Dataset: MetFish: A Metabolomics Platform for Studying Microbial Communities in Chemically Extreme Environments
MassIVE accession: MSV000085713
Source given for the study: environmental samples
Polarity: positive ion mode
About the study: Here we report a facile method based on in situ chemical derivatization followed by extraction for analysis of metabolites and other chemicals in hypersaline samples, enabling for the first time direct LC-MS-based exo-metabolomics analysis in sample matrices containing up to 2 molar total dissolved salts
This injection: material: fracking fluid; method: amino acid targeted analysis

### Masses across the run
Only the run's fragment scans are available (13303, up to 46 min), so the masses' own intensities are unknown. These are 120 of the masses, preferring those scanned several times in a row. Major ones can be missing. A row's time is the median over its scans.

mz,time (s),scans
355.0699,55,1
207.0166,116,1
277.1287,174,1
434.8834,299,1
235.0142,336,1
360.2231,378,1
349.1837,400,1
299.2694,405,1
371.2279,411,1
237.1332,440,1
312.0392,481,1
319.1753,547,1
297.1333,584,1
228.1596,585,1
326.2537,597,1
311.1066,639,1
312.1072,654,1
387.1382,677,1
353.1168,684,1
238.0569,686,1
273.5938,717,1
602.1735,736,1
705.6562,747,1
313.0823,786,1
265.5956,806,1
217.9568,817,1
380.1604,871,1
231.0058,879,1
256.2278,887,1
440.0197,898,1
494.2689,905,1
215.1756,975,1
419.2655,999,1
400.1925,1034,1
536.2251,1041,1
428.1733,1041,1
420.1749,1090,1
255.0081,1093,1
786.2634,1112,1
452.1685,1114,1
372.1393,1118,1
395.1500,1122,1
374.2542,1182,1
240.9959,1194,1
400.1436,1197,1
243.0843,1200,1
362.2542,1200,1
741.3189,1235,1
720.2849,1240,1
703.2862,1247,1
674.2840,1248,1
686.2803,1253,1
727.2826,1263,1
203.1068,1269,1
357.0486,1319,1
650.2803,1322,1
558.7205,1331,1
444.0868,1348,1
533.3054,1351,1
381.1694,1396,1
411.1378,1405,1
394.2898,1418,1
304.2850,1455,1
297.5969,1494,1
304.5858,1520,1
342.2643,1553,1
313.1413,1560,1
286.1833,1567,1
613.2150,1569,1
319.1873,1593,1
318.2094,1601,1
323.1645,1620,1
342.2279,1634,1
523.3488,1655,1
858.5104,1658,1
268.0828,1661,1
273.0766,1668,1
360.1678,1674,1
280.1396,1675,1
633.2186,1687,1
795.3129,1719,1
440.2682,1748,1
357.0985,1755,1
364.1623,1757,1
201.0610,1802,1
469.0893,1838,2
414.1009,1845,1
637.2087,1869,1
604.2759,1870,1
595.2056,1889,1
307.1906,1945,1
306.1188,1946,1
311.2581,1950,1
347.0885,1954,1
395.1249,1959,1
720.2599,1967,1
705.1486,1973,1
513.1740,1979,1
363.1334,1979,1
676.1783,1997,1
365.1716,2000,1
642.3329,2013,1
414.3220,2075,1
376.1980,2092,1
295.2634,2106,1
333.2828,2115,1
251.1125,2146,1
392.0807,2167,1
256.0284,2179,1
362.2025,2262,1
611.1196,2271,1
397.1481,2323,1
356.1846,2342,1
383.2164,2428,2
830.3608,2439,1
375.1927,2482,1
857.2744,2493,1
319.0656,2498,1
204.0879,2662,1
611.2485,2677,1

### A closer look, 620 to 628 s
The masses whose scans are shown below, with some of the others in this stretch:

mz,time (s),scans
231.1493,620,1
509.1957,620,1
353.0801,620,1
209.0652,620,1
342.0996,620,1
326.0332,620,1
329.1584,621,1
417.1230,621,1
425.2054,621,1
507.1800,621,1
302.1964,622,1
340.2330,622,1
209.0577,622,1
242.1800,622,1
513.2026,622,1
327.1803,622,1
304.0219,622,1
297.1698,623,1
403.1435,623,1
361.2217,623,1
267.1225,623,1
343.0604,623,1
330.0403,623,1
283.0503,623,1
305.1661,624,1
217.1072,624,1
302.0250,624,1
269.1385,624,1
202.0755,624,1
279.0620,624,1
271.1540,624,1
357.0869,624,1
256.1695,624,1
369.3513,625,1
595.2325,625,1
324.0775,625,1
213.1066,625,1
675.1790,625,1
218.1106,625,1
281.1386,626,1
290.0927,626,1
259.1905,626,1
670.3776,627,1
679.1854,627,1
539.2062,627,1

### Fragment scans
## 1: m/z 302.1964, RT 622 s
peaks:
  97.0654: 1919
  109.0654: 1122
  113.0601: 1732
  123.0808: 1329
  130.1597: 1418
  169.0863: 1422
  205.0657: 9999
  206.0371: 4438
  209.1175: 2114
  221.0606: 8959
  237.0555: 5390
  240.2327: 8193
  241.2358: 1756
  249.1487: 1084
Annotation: C15H28NO5+; most likely C15H24O5 as [M+NH4]+. No structure assigned. Some main peaks are unassigned, so the spectrum may be mixed.

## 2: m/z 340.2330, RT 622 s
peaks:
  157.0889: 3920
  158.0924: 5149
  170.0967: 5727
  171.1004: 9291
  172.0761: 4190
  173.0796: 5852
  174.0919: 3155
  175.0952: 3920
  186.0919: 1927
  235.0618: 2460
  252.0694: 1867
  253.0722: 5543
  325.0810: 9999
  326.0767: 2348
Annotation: Ion formula C15H34NO7+; adduct and structure open. This scan alone may not settle the call.

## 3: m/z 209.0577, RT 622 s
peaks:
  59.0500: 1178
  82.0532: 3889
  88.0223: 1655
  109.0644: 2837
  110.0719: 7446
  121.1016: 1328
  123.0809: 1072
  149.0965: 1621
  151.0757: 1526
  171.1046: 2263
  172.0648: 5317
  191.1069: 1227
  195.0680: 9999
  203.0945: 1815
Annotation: Small ions: 59.0500 C3H7O+. No formula scored well. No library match.

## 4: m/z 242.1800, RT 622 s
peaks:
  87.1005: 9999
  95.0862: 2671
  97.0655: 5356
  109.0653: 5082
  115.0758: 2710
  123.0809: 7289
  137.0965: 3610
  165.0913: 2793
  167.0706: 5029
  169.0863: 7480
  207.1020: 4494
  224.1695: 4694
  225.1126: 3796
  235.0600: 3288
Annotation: Losses from the precursor: H2O to 224.1695. No formula scored well. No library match.

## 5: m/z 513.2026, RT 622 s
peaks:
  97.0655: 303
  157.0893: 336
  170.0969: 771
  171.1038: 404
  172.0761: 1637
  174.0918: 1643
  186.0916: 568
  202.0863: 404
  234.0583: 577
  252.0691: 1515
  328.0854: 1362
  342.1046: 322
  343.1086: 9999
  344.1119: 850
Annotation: Candidate ion formulas, none certain: C22H33N4O8S+ 0.09. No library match.

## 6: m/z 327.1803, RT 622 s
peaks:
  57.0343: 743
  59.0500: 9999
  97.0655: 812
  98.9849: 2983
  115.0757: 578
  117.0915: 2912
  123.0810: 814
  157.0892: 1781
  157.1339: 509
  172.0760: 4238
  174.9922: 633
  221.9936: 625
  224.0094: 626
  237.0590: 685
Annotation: Ion formula probably C17H27O6+. (p = 0.66).
Fragment ions:
  57.0343 C3H5O+
  59.0500 C3H7O+
  97.0655 C6H9O+
  115.0757 C6H11O2+
  117.0915 C6H13O2+
  123.0810 C8H11O+

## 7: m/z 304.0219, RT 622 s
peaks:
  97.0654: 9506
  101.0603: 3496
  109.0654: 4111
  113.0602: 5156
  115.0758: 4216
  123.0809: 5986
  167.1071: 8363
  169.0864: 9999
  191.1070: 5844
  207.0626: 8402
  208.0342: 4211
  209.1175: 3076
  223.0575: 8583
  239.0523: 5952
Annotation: Small ions: 123.0809 C8H11O+, 113.0602 C6H9O2+, 109.0654 C7H9O+, 101.0603 C5H9O2+, 97.0654 C6H9O+. No formula scored well. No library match.

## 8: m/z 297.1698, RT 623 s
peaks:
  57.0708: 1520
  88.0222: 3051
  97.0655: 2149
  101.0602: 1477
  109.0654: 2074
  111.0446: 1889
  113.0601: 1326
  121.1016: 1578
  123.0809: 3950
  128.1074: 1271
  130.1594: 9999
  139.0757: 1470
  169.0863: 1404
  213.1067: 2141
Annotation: Ion formula probably C16H25O5+. Another ion of the same compound would help confirm this. (p = 0.80).
Fragment ions:
  57.0708 C4H9+
  97.0655 C6H9O+
  101.0602 C5H9O2+ (C11H16O3 lost)
  109.0654 C7H9O+ (C9H16O4 lost)
  111.0446 C6H7O2+ (C10H18O3 lost)
  113.0601 C6H9O2+ (C10H16O3 lost)
  121.1016 C9H13+ (C7H12O5 lost)
  123.0809 C8H11O+ (C8H14O4 lost)
  139.0757 C8H11O2+ (C8H14O3 lost)
  169.0863 C9H13O3+ (C7H12O2 lost)

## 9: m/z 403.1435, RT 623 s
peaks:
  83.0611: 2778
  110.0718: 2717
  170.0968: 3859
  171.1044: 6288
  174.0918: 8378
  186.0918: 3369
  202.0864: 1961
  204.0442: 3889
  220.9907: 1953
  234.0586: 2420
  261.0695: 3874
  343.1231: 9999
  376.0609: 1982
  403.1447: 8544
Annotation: Losses from the precursor: C2H4O2 to 343.1231. Small ions: 110.0718 C5H8N3+, 83.0611 C4H7N2+. Often a marker: 110.0718 (histidine immonium); isomers are possible. Candidate ion formulas, none certain: C19H23N4O4S+ 0.50. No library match.

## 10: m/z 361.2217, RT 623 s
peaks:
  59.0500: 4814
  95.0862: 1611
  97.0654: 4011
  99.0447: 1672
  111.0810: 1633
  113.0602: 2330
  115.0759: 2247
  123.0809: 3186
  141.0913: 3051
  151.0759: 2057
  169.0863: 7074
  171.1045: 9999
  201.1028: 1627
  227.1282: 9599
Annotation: Small ions: 123.0809 C8H11O+, 115.0759 C6H11O2+, 113.0602 C6H9O2+, 111.0810 C7H11O+, 99.0447 C5H7O2+, 97.0654 C6H9O+, 95.0862 C7H11+, 59.0500 C3H7O+. No formula scored well. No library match.

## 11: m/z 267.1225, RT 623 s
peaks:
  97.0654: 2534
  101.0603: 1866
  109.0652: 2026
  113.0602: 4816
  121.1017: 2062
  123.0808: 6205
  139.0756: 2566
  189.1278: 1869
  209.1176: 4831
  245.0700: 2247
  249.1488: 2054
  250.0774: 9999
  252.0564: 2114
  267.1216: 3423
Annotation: Ion formula probably C14H19O5+. (p = 0.54).
Fragment ions:
  97.0654 C6H9O+ (C8H10O4 lost)
  101.0603 C5H9O2+ (C9H10O3 lost)
  109.0652 C7H9O+ (C7H10O4 lost)
  113.0602 C6H9O2+ (C8H10O3 lost)
  121.1017 C9H13+ (C5H6O5 lost)
  123.0808 C8H11O+ (C6H8O4 lost)
  139.0756 C8H11O2+ (C6H8O3 lost)
  189.1278 C13H17O+ (CH2O4 lost)
  209.1176 C12H17O3+ (C2H2O2 lost)
  267.1216 C14H19O5+ (precursor)

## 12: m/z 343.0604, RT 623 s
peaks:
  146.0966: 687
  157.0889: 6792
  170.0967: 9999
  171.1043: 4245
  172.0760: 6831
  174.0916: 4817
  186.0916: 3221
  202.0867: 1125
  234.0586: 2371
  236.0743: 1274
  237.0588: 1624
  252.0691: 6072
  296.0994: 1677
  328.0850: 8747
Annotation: Small ions: 146.0966 C10H12N+. No formula scored well. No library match.

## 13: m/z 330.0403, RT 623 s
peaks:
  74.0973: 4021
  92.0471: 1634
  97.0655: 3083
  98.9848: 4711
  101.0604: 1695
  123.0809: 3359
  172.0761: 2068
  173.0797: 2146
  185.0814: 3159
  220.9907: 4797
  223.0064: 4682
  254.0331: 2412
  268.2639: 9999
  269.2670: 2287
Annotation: Small ions: 123.0809 C8H11O+, 101.0604 C5H9O2+, 97.0655 C6H9O+, 74.0973 C4H12N+. No formula scored well. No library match.

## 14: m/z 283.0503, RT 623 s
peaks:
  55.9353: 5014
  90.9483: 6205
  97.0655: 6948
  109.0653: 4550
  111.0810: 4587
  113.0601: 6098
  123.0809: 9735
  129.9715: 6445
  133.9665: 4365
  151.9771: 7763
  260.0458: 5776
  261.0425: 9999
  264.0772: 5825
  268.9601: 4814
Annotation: Small ions: 123.0809 C8H11O+, 113.0601 C6H9O2+, 111.0810 C7H11O+, 109.0653 C7H9O+, 97.0655 C6H9O+. No formula scored well. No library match.

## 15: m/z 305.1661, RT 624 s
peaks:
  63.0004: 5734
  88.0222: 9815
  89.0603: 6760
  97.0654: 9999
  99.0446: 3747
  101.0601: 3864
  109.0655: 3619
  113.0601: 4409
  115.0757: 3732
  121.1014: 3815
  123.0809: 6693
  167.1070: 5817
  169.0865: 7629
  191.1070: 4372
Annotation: Small ions: 123.0809 C8H11O+, 121.1014 C9H13+, 109.0655 C7H9O+, 101.0601 C5H9O2+, 99.0446 C5H7O2+, 97.0654 C6H9O+, 89.0603 C4H9O2+. Often a marker: 89.0603 (polyethylene glycol unit); isomers are possible. No formula scored well. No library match.

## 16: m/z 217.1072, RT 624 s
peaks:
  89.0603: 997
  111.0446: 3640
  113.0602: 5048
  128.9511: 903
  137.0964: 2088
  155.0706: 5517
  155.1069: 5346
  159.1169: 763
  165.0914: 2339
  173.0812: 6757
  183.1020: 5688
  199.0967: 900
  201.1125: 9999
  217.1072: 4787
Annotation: Ion formula probably C10H17O5+. (p = 0.82).
Fragment ions:
  89.0603 C4H9O2+ (C6H8O3 lost)
  111.0446 C6H7O2+ (C4H10O3 lost)
  113.0602 C6H9O2+ (C4H8O3 lost)
  137.0964 C9H13O+ (CH4O4 lost)
  155.0706 C8H11O3+ (C2H6O2 lost)
  155.1069 C9H15O2+ (CH2O3 lost)
  173.0812 C8H13O4+ (C2H4O lost)
  199.0967 C10H15O4+ (H2O lost)
  217.1072 C10H17O5+ (precursor)

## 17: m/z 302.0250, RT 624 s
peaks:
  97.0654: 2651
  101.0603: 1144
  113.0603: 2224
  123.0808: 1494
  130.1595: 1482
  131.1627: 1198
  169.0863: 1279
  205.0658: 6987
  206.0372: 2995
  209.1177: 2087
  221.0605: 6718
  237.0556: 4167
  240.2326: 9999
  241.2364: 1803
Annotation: Likely metal adduct ion. (p = 0.62)

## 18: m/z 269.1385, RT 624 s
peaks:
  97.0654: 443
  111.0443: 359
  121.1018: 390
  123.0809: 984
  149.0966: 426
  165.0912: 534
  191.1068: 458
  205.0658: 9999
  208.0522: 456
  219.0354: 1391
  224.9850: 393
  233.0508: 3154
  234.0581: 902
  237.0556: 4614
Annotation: Ion formula probably C14H21O5+. Another ion of the same compound would help confirm this. Some main peaks are unassigned, so the spectrum may be mixed.

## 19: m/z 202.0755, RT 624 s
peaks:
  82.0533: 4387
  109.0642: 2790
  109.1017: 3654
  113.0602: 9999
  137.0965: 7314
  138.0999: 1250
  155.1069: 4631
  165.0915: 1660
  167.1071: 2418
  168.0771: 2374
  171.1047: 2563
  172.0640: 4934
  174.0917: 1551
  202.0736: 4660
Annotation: No formula scored well. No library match.

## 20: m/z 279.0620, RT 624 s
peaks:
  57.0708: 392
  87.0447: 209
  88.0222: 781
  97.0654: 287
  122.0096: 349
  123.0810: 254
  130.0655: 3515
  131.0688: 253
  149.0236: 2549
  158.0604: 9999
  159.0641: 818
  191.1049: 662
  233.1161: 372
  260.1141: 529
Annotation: Candidate ion formulas, none certain: C12H11N2O6+ 0.62; C13H15N2OS2+ 0.21. Top candidate: [M+H]+ of C12H10N2O6. Assuming C12H11N2O6+: fragment formulas: 158.0604 C10H8NO+, 149.0236 C8H5O3+, 130.0655 C9H8N+. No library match.

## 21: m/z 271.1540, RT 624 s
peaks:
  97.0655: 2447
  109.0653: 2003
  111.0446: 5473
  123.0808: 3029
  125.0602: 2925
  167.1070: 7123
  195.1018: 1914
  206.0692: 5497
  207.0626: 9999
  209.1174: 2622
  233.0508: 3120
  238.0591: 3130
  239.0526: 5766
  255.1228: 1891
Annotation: Ion formula C14H23O5+; adduct and structure open. Another ion of the same compound would help confirm this. (p = 0.93).
Fragment ions:
  97.0655 C6H9O+ (C8H14O4 lost)
  109.0653 C7H9O+ (C7H14O4 lost)
  111.0446 C6H7O2+ (C8H16O3 lost)
  123.0808 C8H11O+ (C6H12O4 lost)
  125.0602 C7H9O2+ (C7H14O3 lost)
  167.1070 C10H15O2+ (C4H8O3 lost)
  195.1018 C11H15O3+ (C3H8O2 lost)
  209.1174 C12H17O3+ (C2H6O2 lost)

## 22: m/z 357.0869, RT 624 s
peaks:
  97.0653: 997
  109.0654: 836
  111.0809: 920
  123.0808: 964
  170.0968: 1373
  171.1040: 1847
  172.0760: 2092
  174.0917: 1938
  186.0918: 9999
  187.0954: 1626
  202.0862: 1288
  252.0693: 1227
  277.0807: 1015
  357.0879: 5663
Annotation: Small ions: 123.0808 C8H11O+, 111.0809 C7H11O+, 109.0654 C7H9O+, 97.0653 C6H9O+. Candidate ion formulas, none certain: C13H17N4O6S+ 0.46. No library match.

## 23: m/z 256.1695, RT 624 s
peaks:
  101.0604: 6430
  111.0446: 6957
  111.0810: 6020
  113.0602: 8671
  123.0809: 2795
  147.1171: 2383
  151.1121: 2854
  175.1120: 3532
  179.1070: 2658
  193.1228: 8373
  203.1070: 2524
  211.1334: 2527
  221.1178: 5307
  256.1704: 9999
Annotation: Small ions: 147.1171 C11H15+, 123.0809 C8H11O+, 111.0810 C7H11O+. No formula scored well. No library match.

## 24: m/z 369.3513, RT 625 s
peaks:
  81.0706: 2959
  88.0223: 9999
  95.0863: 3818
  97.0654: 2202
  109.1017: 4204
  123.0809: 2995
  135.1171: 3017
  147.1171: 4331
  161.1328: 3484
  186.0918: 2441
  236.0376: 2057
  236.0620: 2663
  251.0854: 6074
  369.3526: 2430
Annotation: Ion formula probably C27H45+. (p = 0.66). Likely class: Steroids and steroid derivatives.
Fragment ions:
  81.0706 C6H9+
  95.0863 C7H11+
  109.1017 C8H13+
  135.1171 C10H15+
  147.1171 C11H15+
  161.1328 C12H17+
  369.3526 C27H45+ (precursor)
Structure candidates, most likely first:
  Cholesterol, CC(C)CCCC(C)C1CCC2C3CC=C4CC(O)CCC4(C)C3CCC12C as [M+H-H2O]+, p=6%
  9,10-seco-5,7,10(19)-cholestatriene, C=C1CCCCC1=CC=C1CCCC2(C)C1CCC2C(C)CCCC(C)C as [M+H]+, p=3%
  Cholesta-3,5-diene, CC(C)CCCC(C)C1CCC2C3CC=C4C=CCCC4(C)C3CCC12C as [M+H]+, p=3%
  something else, p=88%

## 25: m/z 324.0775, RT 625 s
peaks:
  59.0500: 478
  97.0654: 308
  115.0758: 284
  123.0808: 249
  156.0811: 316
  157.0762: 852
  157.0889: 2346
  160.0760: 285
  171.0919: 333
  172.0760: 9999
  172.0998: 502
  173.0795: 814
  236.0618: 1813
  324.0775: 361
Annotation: Small ions: 157.0762 C10H9N2+. Candidate ion formulas, none certain: C12H14N5O4S+ 0.09. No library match.

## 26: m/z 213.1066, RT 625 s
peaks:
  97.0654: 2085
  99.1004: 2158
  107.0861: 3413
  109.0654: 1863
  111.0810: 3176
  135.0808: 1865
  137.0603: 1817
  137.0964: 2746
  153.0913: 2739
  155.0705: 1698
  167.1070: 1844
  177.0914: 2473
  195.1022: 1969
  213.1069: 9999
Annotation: Small ions: 111.0810 C7H11O+, 109.0654 C7H9O+, 107.0861 C8H11+, 97.0654 C6H9O+. Candidate ion formulas, none certain: C10H17N2OS+ 0.09. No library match.

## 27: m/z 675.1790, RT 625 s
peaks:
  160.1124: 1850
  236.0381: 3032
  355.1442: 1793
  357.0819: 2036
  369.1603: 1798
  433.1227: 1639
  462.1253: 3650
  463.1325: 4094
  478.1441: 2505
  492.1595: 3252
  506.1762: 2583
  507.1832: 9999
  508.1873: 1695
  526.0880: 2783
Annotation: Small ions: 160.1124 C11H14N+. No formula scored well. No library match.

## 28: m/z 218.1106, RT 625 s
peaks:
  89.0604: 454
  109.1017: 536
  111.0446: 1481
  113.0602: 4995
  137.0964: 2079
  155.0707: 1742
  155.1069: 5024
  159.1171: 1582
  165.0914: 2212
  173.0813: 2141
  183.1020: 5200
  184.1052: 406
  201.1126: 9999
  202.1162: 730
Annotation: Ion formula probably C10H17O5+. The selected precursor is its M+1 isotope peak.

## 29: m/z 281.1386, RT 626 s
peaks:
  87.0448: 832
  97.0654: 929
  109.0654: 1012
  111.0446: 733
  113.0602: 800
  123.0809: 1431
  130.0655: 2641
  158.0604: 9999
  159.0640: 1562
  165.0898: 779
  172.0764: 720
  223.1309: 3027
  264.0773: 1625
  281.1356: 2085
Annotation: Small ions: 130.0655 C9H8N+, 123.0809 C8H11O+, 113.0602 C6H9O2+, 111.0446 C6H7O2+, 109.0654 C7H9O+, 97.0654 C6H9O+, 87.0448 C4H7O2+. Often a marker: 130.0655 (indole methylene); isomers are possible. No formula scored well. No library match.

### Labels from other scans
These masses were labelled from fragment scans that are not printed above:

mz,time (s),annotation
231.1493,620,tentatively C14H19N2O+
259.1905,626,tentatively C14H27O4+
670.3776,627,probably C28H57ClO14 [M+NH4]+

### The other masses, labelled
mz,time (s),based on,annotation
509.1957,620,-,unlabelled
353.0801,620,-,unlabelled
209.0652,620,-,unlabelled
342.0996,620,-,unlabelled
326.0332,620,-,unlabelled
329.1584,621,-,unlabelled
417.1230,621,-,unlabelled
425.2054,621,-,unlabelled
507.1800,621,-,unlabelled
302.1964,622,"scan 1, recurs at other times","probably C15H24O5 [M+NH4]+ (the spectrum may be mixed) (perhaps background, or a peak's tail)"
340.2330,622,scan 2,probably C15H34NO7+
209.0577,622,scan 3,unlabelled
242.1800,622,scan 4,unlabelled
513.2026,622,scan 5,unlabelled
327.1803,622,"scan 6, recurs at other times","tentatively C17H27O6+ (perhaps background, or a peak's tail)"
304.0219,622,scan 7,unlabelled
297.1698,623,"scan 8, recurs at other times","tentatively C16H25O5+ (perhaps background, or a peak's tail)"
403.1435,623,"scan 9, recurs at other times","unlabelled (perhaps background, or a peak's tail)"
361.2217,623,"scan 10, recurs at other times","unlabelled (perhaps background, or a peak's tail)"
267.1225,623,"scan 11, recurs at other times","tentatively C14H19O5+ (perhaps background, or a peak's tail)"
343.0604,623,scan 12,unlabelled
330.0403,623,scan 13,unlabelled
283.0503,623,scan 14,unlabelled
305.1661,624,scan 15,unlabelled
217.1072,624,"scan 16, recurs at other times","tentatively C10H17O5+ (perhaps background, or a peak's tail)"
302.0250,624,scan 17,probably a metal adduct ion
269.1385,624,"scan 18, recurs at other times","tentatively C14H21O5+ (the spectrum may be mixed) (perhaps background, or a peak's tail)"
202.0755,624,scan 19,unlabelled
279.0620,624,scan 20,unlabelled
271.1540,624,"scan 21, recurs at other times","probably C14H23O5+ (perhaps background, or a peak's tail)"
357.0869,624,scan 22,unlabelled
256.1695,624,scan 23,unlabelled
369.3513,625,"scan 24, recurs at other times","tentatively C27H45+ (perhaps background, or a peak's tail)"
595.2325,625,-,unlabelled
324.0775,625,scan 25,unlabelled
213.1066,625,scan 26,unlabelled
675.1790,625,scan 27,unlabelled
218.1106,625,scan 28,perhaps an isotope peak of C10H17O5+
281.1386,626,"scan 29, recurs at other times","unlabelled (perhaps background, or a peak's tail)"
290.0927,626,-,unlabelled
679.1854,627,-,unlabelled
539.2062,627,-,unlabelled